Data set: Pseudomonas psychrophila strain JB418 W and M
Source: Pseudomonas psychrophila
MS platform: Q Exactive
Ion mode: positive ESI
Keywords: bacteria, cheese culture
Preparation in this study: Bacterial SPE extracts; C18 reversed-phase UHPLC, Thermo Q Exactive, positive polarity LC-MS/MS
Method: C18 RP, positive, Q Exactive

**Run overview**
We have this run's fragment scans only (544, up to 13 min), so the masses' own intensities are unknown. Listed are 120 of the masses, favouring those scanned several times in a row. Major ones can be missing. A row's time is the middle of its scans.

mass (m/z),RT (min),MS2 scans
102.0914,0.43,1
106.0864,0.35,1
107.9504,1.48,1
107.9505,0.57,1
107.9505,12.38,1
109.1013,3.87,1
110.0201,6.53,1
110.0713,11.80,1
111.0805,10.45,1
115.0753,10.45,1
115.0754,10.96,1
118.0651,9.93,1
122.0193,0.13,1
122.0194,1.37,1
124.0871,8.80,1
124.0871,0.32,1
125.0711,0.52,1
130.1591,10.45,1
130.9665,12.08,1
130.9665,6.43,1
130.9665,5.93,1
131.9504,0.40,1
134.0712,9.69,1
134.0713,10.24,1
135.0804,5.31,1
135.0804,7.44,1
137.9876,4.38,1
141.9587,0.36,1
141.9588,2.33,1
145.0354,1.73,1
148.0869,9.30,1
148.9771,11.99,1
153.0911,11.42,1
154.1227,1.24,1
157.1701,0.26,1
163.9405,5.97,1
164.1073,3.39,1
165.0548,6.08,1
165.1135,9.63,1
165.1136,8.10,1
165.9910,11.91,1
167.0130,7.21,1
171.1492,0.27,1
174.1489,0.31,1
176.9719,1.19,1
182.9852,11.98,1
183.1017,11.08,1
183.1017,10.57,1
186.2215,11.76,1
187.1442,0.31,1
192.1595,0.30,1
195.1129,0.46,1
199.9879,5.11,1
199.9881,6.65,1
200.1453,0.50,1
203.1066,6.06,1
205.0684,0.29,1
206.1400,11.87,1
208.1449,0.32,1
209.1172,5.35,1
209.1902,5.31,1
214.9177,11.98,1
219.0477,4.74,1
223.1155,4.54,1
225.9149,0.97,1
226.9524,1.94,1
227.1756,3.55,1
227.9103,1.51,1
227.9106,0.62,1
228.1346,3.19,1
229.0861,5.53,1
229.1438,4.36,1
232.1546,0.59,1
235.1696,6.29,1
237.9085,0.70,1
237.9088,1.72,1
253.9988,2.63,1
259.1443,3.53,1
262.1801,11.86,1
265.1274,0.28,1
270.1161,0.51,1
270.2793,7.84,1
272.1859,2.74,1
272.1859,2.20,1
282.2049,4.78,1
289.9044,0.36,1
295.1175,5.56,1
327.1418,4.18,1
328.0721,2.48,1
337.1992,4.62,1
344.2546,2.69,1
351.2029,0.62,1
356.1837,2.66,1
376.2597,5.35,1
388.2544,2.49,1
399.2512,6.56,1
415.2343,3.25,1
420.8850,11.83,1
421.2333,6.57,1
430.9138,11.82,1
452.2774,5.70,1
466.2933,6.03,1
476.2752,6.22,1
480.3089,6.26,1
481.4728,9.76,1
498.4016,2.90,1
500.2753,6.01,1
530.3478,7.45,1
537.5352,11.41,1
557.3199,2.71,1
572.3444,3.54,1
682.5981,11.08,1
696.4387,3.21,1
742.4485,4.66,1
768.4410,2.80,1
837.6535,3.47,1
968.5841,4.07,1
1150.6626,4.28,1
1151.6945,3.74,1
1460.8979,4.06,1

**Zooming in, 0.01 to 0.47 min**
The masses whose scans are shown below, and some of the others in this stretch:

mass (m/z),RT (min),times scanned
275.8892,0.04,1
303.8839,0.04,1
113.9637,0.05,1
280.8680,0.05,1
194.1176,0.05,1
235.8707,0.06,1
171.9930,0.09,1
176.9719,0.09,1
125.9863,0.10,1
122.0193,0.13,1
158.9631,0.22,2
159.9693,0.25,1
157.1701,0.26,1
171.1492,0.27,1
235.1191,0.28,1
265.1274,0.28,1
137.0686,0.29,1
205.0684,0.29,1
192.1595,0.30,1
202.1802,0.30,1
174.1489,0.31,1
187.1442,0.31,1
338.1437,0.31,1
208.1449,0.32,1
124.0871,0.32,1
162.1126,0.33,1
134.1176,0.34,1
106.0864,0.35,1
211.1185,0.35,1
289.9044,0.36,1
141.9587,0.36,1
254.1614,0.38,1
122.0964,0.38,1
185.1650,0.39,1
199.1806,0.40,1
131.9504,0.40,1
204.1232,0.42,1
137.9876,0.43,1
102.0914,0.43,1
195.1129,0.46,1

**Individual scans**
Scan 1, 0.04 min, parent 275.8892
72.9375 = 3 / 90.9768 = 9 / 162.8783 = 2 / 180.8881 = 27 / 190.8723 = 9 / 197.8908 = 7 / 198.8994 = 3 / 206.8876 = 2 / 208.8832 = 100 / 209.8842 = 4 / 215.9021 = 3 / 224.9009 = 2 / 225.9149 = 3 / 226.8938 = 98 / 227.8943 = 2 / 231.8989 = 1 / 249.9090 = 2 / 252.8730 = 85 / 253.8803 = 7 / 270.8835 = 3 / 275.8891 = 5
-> Reads as inorganic or metal-containing ion. (p = 0.80)

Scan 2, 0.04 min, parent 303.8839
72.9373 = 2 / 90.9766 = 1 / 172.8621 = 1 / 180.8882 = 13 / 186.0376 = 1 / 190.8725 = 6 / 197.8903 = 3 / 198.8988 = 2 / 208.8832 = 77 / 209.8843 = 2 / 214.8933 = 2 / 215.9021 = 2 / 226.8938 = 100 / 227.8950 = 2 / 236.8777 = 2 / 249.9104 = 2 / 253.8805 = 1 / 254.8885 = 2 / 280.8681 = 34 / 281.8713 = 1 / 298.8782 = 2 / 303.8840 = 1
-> Reads as inorganic or metal-containing ion. (p = 0.80)

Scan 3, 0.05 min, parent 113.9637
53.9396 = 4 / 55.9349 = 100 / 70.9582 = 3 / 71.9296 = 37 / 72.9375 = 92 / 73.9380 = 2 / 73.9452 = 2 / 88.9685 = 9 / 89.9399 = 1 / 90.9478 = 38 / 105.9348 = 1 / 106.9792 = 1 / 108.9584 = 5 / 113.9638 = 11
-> Reads as inorganic or metal-containing ion. (p = 0.80)

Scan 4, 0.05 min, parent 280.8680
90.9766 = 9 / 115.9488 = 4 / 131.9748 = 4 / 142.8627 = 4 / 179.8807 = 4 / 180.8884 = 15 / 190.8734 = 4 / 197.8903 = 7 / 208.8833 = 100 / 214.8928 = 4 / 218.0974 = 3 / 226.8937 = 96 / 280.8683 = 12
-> Reads as inorganic or metal-containing ion. (p = 0.80)

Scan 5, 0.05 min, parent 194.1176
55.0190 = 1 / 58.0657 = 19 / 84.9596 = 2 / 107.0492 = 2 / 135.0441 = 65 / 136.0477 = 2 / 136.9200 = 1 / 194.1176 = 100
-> [M]+ of C11H16NO2; best candidate, uncertain: (4-carboxyphenyl)methyl-trimethylazanium, C[N+](C)(C)Cc1ccc(C(=O)O)cc1. (p = 0.58).
Ranked candidates for C11H16NO2 [M]+:
  (4-carboxyphenyl)methyl-trimethylazanium, C[N+](C)(C)Cc1ccc(C(=O)O)cc1 (0.58)
  (3-carboxyphenyl)methyl-trimethylazanium, C[N+](C)(C)Cc1cccc(C(=O)O)c1 (0.06)
  none of these (0.36)

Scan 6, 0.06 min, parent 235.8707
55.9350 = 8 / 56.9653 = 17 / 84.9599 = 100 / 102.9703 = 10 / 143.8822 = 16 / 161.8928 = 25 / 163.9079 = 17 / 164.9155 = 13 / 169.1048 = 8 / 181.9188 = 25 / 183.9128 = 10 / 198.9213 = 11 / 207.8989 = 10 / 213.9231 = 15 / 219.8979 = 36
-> Reads as inorganic or metal-containing ion. (p = 0.65)

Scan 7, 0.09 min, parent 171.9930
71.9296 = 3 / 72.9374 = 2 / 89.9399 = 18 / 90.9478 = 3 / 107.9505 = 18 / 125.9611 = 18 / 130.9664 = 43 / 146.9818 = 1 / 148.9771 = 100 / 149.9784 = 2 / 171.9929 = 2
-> Reads as inorganic or metal-containing ion. (p = 0.80)

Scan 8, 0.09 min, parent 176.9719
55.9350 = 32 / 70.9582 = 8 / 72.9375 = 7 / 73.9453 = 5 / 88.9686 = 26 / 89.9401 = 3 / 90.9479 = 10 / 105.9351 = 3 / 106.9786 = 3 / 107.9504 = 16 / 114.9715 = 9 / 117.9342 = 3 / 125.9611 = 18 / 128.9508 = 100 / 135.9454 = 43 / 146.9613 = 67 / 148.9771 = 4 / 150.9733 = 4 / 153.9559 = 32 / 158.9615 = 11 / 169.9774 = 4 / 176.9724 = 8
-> Reads as inorganic or metal-containing ion. (p = 0.80)

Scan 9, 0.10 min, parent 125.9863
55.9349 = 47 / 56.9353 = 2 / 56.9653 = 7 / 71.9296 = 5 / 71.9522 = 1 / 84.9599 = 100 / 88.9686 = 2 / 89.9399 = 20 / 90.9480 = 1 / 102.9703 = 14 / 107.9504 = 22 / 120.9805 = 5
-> Reads as inorganic or metal-containing ion. (p = 0.80)

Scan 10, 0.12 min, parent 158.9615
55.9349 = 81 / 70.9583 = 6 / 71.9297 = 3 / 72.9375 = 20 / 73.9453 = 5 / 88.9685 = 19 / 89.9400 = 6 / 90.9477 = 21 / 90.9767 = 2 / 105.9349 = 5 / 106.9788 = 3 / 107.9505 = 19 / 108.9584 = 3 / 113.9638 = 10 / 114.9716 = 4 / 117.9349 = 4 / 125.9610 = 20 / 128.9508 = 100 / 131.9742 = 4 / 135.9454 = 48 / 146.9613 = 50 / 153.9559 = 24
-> Reads as salt cluster ion. (p = 0.80)

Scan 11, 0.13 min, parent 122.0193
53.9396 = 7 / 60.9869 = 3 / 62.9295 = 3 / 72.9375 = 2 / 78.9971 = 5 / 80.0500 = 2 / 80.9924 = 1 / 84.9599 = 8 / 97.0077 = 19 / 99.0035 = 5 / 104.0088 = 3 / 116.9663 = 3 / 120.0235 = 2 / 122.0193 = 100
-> Neutral losses: H2O to 104.0088.

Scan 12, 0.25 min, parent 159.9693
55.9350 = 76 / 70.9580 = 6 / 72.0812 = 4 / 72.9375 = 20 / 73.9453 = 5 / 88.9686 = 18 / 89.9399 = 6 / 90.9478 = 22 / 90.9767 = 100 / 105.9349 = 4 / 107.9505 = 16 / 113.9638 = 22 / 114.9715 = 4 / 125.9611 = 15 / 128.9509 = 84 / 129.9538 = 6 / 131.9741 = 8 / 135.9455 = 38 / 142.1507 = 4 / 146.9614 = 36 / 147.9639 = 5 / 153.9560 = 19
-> Reads as inorganic or metal-containing ion. (p = 0.80)

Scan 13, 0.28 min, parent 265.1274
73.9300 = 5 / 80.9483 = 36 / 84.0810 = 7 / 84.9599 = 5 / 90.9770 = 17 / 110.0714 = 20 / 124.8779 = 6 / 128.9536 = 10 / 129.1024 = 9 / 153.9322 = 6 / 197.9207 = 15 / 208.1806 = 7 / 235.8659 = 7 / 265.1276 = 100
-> Tentative composition C10H18N4NaO3+. This ion alone may not settle the call.

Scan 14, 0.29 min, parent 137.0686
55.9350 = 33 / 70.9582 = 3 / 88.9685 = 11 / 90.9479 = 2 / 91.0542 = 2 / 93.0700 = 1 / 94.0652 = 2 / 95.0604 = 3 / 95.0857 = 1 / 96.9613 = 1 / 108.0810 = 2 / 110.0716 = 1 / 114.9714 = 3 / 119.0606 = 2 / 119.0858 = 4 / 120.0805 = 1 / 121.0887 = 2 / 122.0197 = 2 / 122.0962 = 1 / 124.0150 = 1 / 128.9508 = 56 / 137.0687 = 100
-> Ion formula C5H10N2NaO+; adduct and structure open. This ion alone may not settle the call.

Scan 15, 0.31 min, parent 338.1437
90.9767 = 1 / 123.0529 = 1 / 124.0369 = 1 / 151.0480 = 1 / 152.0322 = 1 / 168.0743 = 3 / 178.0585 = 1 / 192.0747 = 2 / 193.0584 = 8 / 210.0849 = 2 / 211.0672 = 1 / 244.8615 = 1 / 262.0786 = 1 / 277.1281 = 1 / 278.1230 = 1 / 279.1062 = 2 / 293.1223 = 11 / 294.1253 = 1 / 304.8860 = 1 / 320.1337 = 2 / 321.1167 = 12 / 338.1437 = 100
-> [M+Na]+ of C12H21N5O5; probably N2-Acetyl-glutaminyl-glutamamide, CC(=O)NC(CCC(N)=O)C(=O)NC(CCC(N)=O)C(N)=O or a near isomer. (p = 0.77)

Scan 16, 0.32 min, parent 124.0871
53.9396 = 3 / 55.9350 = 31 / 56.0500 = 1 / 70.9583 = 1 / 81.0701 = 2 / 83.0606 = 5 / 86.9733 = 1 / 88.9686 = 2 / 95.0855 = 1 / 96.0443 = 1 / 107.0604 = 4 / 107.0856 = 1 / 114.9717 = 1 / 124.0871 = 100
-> Fragments: 107.0604 C6H7N2+, 83.0606 C4H7N2+. C6H10N3+; most likely C6H9N3 as [M+H]+. No structure assigned.

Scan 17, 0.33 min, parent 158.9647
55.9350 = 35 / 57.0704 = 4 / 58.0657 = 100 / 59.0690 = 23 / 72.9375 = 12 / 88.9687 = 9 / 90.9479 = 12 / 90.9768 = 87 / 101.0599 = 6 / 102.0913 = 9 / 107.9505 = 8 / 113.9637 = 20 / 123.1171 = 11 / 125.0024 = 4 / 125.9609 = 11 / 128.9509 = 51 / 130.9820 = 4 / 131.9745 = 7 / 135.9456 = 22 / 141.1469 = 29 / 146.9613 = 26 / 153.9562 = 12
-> Reads as salt cluster ion. (p = 0.65)

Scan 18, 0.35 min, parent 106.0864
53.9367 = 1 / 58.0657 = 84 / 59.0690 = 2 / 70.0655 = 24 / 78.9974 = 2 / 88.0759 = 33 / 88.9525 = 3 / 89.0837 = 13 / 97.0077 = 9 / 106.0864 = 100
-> Fragments: 88.0759 C4H10NO+, 70.0655 C4H8N+, 58.0657 C3H8N+. [M+H]+ of C4H11NO2, probably Diethanolamine, OCCNCCO. (p = 0.78).
Ranked candidates for C4H11NO2 [M+H]+:
  Diethanolamine, OCCNCCO (0.78)
  none of these (0.22)

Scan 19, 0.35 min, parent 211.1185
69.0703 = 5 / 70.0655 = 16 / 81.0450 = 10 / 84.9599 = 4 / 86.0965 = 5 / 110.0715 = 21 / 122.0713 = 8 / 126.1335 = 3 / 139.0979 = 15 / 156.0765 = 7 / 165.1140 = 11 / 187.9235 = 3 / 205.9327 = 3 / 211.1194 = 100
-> Assigned ions: 139.0979 C6H11N4+, 110.0715 C5H8N3+, 70.0655 C4H8N+. C9H15N4O2+; most likely C9H14N4O2 as [M+H]+. No structure assigned. (p = 0.73).
Ranked candidates for C9H14N4O2 [M+H]+:
  Cc1ncc(CNC(=O)C(C)O)c(N)n1 (in silico) (0.19)
  none of these (0.81)

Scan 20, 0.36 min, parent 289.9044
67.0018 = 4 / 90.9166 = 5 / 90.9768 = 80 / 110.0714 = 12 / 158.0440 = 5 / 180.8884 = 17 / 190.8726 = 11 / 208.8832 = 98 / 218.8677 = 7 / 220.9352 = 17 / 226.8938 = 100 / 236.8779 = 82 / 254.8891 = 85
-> Reads as inorganic or metal-containing ion. (p = 0.80)

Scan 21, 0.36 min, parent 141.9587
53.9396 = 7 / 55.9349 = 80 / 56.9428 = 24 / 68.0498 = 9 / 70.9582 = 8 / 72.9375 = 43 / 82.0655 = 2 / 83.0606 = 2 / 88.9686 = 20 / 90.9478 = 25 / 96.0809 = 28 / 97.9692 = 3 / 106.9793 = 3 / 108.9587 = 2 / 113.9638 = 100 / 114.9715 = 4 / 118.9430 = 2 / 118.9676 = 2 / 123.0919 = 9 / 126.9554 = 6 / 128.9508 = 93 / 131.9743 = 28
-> Reads as inorganic or metal-containing ion. (p = 0.80)

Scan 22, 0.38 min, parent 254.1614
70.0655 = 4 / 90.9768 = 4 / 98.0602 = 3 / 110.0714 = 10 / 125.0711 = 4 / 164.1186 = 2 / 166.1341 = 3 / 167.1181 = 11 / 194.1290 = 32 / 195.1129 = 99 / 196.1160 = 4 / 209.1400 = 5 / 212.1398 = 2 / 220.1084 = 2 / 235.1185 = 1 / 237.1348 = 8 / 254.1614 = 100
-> [M+H]+ of C11H19N5O2; a weak lead is Verpacamide A, NC(N)=NCCCC1NC(=O)C2CCCN2C1=O or something close to it. (p = 0.60) Likely class: Carboxylic acids and derivatives.

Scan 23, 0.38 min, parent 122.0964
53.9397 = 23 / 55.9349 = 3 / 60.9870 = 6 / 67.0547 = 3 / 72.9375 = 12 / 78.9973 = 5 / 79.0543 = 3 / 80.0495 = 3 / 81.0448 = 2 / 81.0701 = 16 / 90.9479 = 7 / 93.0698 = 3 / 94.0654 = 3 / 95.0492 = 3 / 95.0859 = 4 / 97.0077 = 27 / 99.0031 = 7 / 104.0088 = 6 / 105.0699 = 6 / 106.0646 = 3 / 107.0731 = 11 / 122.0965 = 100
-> Fragment formulas: 105.0699 C8H9+, 81.0701 C6H9+. Tentative composition C8H12N+.

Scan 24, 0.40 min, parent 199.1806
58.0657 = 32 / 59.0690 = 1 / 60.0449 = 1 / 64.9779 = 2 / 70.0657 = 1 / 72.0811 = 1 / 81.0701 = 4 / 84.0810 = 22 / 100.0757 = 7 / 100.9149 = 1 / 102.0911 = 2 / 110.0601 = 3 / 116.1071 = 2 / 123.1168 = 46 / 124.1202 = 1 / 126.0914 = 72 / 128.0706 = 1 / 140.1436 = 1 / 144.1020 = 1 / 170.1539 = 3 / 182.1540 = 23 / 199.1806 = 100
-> [M+H]+ of C11H22N2O, probably N-(2,2,6,6-tetramethylpiperidin-4-yl)acetamide, CC(=O)NC1CC(C)(C)NC(C)(C)C1. (p = 0.75).
Ranked candidates for C11H22N2O [M+H]+:
  N-(2,2,6,6-tetramethylpiperidin-4-yl)acetamide, CC(=O)NC1CC(C)(C)NC(C)(C)C1 (0.75)
  none of these (0.25)

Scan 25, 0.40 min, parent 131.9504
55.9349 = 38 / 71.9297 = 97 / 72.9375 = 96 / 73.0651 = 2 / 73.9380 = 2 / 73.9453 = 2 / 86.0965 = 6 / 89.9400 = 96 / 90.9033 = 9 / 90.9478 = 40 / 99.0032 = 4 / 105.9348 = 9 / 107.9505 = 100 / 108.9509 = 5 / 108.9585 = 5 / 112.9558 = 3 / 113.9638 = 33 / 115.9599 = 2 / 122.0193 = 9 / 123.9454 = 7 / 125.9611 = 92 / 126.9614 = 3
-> Reads as inorganic or metal-containing ion. (p = 0.80)

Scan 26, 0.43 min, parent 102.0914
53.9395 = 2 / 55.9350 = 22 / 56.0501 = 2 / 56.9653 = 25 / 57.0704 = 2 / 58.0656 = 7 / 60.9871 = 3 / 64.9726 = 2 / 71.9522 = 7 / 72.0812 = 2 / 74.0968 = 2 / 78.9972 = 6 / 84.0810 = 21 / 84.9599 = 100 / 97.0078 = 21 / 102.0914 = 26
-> Ion formula C5H12NO+; adduct and structure open. Much of the strong signal is not assigned to this ion.

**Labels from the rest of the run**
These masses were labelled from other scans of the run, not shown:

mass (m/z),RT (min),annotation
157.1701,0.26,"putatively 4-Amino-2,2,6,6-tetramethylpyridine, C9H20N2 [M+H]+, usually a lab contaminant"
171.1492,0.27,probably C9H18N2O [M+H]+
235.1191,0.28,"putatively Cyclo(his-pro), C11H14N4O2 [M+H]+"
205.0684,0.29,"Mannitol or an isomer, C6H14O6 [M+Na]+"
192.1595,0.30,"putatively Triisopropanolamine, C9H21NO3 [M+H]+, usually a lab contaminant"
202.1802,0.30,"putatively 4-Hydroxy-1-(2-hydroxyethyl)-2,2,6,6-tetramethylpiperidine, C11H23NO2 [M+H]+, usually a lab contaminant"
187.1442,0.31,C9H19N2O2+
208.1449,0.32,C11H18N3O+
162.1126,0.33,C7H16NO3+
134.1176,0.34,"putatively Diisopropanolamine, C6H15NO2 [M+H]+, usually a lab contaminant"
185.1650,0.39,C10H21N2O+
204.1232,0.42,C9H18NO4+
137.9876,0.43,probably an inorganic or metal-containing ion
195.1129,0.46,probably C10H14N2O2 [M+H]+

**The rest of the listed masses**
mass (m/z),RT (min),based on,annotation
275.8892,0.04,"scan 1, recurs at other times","probably an inorganic or metal-containing ion (perhaps background, or a peak's tail)"
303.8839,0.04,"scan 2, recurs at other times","probably an inorganic or metal-containing ion (perhaps background, or a peak's tail)"
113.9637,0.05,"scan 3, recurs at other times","probably an inorganic or metal-containing ion (perhaps background, or a peak's tail)"
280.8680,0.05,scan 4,probably an inorganic or metal-containing ion
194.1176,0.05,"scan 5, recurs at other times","tentatively (4-carboxyphenyl)methyl-trimethylazanium, C11H16NO2 [M]+, usually a lab contaminant (perhaps background, or a peak's tail)"
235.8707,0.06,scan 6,probably an inorganic or metal-containing ion
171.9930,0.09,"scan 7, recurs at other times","probably an inorganic or metal-containing ion (perhaps background, or a peak's tail)"
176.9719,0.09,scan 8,probably an inorganic or metal-containing ion
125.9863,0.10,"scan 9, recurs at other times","probably an inorganic or metal-containing ion (perhaps background, or a peak's tail)"
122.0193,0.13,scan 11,unlabelled
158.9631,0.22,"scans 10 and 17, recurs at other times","probably a salt cluster ion (perhaps background, or a peak's tail)"
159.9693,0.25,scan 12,probably an inorganic or metal-containing ion
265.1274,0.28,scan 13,tentatively C10H18N4NaO3+
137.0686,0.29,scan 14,probably C5H10N2NaO+
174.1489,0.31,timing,"probably [M+H-H2O]+ of the molecule that gives 192.1595 (putatively Triisopropanolamine), usually a lab contaminant"
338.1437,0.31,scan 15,"likely N2-Acetyl-glutaminyl-glutamamide or an isomer, C12H21N5O5 [M+Na]+"
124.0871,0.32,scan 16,probably C6H9N3 [M+H]+
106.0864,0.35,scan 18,"likely Diethanolamine, C4H11NO2 [M+H]+, usually a lab contaminant"
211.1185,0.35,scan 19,probably C9H14N4O2 [M+H]+
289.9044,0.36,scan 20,probably an inorganic or metal-containing ion
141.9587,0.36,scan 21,probably an inorganic or metal-containing ion
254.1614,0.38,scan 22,"tentatively Verpacamide A or an isomer, C11H19N5O2 [M+H]+"
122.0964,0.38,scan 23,tentatively C8H12N+
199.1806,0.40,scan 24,"likely N-(2,2,6,6-tetramethylpiperidin-4-yl)acetamide, C11H22N2O [M+H]+, usually a lab contaminant"
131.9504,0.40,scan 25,probably an inorganic or metal-containing ion
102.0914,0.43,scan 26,probably C5H12NO+ (the spectrum may be mixed)

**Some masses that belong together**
- At 0.30 min, 2 masses probably come from one molecule, putatively Triisopropanolamine (C9H21NO3), usually a lab contaminant: 192.1595 [M+H]+ and 174.1489 [M+H-H2O]+.